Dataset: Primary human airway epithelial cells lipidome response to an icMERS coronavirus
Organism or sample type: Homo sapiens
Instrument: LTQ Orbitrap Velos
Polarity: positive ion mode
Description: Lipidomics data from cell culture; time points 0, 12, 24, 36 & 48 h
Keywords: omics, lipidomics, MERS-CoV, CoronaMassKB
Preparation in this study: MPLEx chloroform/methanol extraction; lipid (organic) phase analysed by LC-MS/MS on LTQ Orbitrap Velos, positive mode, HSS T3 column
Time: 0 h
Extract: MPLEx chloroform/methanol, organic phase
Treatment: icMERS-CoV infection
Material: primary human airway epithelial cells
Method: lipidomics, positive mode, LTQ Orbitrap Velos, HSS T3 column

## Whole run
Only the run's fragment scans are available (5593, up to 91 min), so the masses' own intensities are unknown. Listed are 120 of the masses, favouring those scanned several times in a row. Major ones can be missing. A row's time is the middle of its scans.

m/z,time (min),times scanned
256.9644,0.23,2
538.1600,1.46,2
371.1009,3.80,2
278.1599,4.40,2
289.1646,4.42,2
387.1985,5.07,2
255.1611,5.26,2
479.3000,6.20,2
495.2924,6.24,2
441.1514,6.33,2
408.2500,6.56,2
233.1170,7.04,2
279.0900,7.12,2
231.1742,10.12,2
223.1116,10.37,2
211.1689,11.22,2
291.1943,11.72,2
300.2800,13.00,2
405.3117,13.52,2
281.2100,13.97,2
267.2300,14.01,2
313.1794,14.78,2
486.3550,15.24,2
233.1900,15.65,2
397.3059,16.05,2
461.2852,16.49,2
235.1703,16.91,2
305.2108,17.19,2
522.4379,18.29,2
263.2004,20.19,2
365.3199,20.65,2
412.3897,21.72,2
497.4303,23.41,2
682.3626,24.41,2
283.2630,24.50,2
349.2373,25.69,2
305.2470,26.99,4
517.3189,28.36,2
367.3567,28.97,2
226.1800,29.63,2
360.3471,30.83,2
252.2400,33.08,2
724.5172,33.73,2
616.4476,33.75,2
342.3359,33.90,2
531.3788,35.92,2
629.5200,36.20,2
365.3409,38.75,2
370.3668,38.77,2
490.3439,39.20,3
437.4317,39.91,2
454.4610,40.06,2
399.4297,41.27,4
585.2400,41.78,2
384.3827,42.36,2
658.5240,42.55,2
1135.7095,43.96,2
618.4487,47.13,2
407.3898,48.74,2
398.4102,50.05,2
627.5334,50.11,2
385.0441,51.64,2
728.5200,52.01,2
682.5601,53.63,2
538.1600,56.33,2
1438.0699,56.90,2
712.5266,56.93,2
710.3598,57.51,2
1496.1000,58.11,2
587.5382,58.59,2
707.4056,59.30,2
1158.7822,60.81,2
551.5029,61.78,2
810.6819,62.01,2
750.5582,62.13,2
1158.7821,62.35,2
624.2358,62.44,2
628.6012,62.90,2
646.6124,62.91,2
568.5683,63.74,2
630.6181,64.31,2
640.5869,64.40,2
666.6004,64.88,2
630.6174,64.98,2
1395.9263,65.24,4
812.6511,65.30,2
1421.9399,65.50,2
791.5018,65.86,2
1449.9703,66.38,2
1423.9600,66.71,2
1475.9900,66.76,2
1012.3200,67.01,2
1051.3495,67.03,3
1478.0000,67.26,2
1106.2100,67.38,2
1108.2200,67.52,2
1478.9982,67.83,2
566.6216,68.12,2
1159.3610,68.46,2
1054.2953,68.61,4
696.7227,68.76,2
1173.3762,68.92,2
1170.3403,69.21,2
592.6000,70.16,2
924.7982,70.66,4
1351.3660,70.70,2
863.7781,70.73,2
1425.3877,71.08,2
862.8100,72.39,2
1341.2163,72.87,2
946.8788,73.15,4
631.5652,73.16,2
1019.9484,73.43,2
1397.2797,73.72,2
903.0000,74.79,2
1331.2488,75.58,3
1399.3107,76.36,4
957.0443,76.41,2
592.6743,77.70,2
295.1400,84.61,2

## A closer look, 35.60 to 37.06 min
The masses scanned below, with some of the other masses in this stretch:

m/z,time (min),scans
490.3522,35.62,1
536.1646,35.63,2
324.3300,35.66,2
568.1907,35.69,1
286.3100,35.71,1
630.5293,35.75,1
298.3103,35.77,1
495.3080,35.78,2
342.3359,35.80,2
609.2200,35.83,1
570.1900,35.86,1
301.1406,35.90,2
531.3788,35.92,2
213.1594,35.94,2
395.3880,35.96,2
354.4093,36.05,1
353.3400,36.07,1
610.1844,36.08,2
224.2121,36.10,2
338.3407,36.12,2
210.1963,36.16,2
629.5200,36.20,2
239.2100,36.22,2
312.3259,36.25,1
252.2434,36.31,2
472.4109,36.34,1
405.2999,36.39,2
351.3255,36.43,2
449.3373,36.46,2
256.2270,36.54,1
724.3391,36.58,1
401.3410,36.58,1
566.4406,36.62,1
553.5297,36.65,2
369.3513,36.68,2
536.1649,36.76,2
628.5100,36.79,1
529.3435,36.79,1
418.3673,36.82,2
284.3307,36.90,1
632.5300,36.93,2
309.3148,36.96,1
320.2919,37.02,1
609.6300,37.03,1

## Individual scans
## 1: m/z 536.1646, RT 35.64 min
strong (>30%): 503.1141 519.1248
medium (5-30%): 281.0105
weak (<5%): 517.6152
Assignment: Likely siloxane background ion. A better scan would help confirm this.

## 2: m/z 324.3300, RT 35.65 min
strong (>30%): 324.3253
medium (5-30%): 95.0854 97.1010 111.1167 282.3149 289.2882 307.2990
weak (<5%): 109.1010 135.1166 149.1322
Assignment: Small ions: 111.1167 C8H15+, 109.1010 C8H13+, 97.1010 C7H13+, 95.0854 C7H11+.

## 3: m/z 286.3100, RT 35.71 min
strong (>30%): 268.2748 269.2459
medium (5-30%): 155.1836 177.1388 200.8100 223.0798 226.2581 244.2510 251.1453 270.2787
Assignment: Ion formula probably C18H40NO+.

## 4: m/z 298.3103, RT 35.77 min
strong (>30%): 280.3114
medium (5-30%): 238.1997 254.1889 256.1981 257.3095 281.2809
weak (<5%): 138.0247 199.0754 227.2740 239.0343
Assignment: Ion formula probably C19H40NO+.

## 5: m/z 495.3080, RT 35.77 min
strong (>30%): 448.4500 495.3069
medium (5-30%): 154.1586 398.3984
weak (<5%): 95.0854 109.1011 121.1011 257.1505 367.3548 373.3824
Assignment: Small ions: 154.1586 C10H20N+, 121.1011 C9H13+.

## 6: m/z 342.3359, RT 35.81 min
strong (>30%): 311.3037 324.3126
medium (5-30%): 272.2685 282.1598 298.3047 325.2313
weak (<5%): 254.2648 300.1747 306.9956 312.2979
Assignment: Ion formula probably C21H44NO2+. Some main peaks are unassigned, so the spectrum may be mixed.

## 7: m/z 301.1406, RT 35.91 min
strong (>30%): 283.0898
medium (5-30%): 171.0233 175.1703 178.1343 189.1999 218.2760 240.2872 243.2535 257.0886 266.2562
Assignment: Ion formula probably C16H22NaO4+.

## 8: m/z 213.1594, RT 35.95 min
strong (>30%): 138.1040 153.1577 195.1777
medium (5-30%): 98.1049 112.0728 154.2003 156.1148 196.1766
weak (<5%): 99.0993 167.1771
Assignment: Ion formula probably C11H21N2O2+. Some main peaks are unassigned, so the spectrum may be mixed.

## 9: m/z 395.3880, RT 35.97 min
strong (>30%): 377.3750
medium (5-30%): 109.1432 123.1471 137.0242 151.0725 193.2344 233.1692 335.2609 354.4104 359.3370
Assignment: The ion is C26H51O2+. A better scan would help confirm this.

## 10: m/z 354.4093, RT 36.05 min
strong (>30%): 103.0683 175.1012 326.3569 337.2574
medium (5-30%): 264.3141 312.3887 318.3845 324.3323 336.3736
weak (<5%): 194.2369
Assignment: Ion formula probably C24H52N+. Some main peaks are unassigned, so the spectrum may be mixed.

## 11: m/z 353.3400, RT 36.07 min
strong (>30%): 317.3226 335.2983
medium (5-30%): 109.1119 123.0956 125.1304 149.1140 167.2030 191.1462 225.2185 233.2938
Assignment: Ion formula probably C23H45O2+. A better scan would help confirm this.

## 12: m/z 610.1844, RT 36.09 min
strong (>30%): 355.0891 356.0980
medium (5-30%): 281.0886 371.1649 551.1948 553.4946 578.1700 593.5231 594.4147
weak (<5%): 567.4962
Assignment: Likely siloxane background ion. A better scan would help confirm this.

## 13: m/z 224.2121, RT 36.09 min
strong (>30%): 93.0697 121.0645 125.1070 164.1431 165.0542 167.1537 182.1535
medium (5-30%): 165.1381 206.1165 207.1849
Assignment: Ion formula probably C13H26N3+. This spectrum alone may not be enough to confirm it.
Assigned peaks: 93.0697 C7H9+; 125.1070 C7H13N2+ (loss of C6H13N); 164.1431 C11H18N+ (loss of C2H8N2); 165.1381 C10H17N2+ (loss of C3H9N); 167.1537 C10H19N2+ (loss of C3H7N); 207.1849 C13H23N2+ (loss of NH3)

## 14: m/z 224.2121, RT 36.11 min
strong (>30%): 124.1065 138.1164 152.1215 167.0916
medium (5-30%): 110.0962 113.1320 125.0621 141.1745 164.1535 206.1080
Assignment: Small ions: 113.1320 C8H17+, 110.0962 C7H12N+.

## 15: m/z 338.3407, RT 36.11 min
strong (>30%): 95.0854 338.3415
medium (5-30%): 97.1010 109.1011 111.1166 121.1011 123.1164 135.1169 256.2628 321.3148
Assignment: Likely formula C22H43NO ([M+H]+, ion C22H44NO+).
Assigned peaks: 95.0854 C7H11+; 97.1010 C7H13+; 109.1011 C8H13+; 111.1166 C8H15+; 121.1011 C9H13+; 123.1164 C9H15+; 135.1169 C10H15+; 256.2628 C16H34NO+ (loss of C6H10); 321.3148 C22H41O+ (loss of NH3); 338.3415 C22H44NO+ (precursor)

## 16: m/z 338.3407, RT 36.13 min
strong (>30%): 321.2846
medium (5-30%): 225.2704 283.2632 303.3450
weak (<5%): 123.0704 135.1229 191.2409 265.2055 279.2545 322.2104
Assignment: The ion is C22H44NO+. A better scan would help confirm this. Some main peaks are unassigned, so the spectrum may be mixed.

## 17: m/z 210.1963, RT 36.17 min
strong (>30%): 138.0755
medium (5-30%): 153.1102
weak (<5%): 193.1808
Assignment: The ion is C12H24N3+. A better scan would help confirm this. Some main peaks are unassigned, so the spectrum may be mixed.

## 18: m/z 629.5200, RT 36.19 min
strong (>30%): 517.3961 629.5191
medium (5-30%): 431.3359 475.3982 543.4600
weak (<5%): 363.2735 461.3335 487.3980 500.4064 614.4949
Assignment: Candidate ion formulas, none certain: C34H69N4O6+ 0.13.

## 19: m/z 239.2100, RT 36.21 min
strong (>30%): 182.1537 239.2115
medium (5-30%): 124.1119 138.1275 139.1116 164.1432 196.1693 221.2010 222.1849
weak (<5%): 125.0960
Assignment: Likely formula C14H26N2O ([M+H]+, ion C14H27N2O+).
Assigned peaks: 124.1119 C8H14N+; 125.0960 C8H13O+; 138.1275 C9H16N+; 139.1116 C9H15O+; 164.1432 C11H18N+ (loss of C3H9NO); 182.1537 C11H20NO+ (loss of C3H7N); 196.1693 C12H22NO+ (loss of C2H5N); 221.2010 C14H25N2+ (loss of H2O); 222.1849 C14H24NO+ (loss of NH3); 239.2115 C14H27N2O+ (precursor)

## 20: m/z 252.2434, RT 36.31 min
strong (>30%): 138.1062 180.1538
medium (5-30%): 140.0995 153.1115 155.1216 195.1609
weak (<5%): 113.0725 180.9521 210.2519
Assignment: The ion is C15H30N3+. A better scan would help confirm this. Some main peaks are unassigned, so the spectrum may be mixed.

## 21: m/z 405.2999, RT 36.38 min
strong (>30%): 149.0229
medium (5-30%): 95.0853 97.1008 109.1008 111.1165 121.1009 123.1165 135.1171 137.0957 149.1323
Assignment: Ion formula probably C25H41O4+.
Assigned peaks: 95.0853 C7H11+; 97.1008 C7H13+; 109.1008 C8H13+; 111.1165 C8H15+; 121.1009 C9H13+; 123.1165 C9H15+; 135.1171 C10H15+; 137.0957 C9H13O+; 149.0229 C8H5O3+; 149.1323 C11H17+

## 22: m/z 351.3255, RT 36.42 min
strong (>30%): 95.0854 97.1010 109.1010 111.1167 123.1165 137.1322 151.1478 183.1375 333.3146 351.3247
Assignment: The ion is C23H43O2+.
Assigned peaks: 95.0854 C7H11+; 97.1010 C7H13+; 109.1010 C8H13+; 111.1167 C8H15+; 123.1165 C9H15+; 137.1322 C10H17+; 151.1478 C11H19+; 183.1375 C11H19O2+; 333.3146 C23H41O+ (loss of H2O); 351.3247 C23H43O2+ (precursor)

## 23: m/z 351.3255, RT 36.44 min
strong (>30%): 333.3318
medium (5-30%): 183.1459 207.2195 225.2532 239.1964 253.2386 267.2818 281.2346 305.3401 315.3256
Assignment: The ion is C23H43O2+. A better scan would help confirm this. Some main peaks are unassigned, so the spectrum may be mixed.

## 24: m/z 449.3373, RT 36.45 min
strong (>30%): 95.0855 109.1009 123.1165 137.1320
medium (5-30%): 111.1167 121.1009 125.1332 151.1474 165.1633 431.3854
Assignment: Small ions: 165.1633 C12H21+, 151.1474 C11H19+, 137.1320 C10H17+, 123.1165 C9H15+, 121.1009 C9H13+, 111.1167 C8H15+, 109.1009 C8H13+, 95.0855 C7H11+.

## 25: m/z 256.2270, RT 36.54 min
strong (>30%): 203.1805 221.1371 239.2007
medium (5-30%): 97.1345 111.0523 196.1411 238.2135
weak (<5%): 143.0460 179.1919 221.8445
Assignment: The ion is C15H30NO2+.

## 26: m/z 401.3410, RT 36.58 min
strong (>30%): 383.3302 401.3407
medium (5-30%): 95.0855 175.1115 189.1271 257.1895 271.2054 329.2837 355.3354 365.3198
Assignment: The ion is C27H45O2+. Likely class: Steroids and steroid derivatives.
Assigned peaks: 95.0855 C7H11+; 175.1115 C12H15O+; 189.1271 C13H17O+; 257.1895 C18H25O+; 271.2054 C19H27O+; 329.2837 C23H37O+ (loss of C4H8O); 355.3354 C26H43+ (loss of CH2O2); 365.3198 C27H41+ (loss of 2 H2O); 383.3302 C27H43O+ (loss of H2O); 401.3407 C27H45O2+ (precursor)

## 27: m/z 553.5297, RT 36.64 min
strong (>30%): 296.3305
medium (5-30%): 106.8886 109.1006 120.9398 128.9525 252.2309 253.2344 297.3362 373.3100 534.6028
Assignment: Ion formula probably C34H69N2O3+.
Assigned peaks: 109.1006 C8H13+; 252.2309 C16H30NO+; 296.3305 C20H42N+

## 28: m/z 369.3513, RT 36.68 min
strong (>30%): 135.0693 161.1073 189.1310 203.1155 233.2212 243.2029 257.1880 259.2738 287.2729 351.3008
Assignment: Small ions: 161.1073 C10H13N2+.

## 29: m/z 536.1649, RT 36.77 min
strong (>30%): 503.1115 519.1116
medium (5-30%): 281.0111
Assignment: Likely siloxane background ion. A better scan would help confirm this.

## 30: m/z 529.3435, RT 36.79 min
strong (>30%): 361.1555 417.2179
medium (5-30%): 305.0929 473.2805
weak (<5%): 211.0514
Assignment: Ion formula probably C32H50O4P+.
Assigned peaks: 211.0514 C10H12O3P+; 305.0929 C16H18O4P+; 361.1555 C20H26O4P+; 417.2179 C24H34O4P+; 473.2805 C28H42O4P+ (loss of C4H8)

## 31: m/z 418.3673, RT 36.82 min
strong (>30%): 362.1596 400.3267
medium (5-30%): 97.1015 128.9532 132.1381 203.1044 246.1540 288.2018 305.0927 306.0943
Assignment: Ion formula probably C27H48NO2+.

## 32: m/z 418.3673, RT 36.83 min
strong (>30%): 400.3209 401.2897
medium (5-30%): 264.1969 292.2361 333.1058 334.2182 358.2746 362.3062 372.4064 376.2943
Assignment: Ion formula probably C27H48NO2+. Some main peaks are unassigned, so the spectrum may be mixed.

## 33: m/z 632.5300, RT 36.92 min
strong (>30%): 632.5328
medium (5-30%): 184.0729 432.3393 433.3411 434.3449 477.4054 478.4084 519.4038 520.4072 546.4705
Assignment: No annotation.

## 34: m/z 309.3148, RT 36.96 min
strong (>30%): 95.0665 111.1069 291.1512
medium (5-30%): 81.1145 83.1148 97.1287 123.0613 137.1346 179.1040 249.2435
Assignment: The ion is C21H41O+. A better scan would help confirm this. Some main peaks are unassigned, so the spectrum may be mixed.

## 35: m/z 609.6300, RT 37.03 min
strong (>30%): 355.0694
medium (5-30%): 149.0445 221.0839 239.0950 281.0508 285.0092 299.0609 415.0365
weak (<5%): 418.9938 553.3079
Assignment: Likely siloxane background ion.

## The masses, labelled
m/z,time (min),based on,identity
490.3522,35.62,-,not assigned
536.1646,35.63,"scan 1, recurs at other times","probably a siloxane background ion (perhaps background, or a peak's tail)"
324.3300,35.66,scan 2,not assigned
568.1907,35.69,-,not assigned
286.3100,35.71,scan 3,tentatively C18H40NO+
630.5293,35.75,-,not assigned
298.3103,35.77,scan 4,tentatively C19H40NO+
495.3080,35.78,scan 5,not assigned
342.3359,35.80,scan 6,tentatively C21H44NO2+ (the spectrum may be mixed)
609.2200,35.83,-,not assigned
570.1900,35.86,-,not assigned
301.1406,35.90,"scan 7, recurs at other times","tentatively C16H22NaO4+ (perhaps background, or a peak's tail)"
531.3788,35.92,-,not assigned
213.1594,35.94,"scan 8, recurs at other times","tentatively C11H21N2O2+ (the spectrum may be mixed) (perhaps background, or a peak's tail)"
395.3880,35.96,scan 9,probably C26H51O2+
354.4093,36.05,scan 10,tentatively C24H52N+ (the spectrum may be mixed)
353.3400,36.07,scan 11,tentatively C23H45O2+
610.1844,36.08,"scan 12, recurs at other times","probably a siloxane background ion (perhaps background, or a peak's tail)"
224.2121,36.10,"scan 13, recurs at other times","tentatively C13H26N3+ (perhaps background, or a peak's tail)"
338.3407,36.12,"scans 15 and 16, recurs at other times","probably C22H43NO [M+H]+ (perhaps background, or a peak's tail)"
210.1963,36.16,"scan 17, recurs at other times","probably C12H24N3+ (the spectrum may be mixed) (perhaps background, or a peak's tail)"
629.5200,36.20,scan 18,not assigned
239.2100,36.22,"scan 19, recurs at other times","probably C14H26N2O [M+H]+ (perhaps background, or a peak's tail)"
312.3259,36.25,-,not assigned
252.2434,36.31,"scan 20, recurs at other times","probably C15H30N3+ (the spectrum may be mixed) (perhaps background, or a peak's tail)"
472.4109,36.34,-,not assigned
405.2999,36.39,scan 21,tentatively C25H41O4+
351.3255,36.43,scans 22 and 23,C23H43O2+
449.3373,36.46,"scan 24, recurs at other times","not assigned (perhaps background, or a peak's tail)"
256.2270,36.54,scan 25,probably C15H30NO2+
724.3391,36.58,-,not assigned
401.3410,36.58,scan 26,C27H45O2+
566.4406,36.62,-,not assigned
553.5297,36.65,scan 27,tentatively C34H69N2O3+
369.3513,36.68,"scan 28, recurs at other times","not assigned (perhaps background, or a peak's tail)"
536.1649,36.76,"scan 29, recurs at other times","probably a siloxane background ion (perhaps background, or a peak's tail)"
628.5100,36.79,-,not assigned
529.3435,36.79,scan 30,tentatively C32H50O4P+
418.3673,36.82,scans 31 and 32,tentatively C27H48NO2+
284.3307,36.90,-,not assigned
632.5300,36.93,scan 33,not assigned
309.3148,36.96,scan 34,probably C21H41O+ (the spectrum may be mixed)
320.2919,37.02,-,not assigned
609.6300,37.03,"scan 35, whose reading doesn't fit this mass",not assigned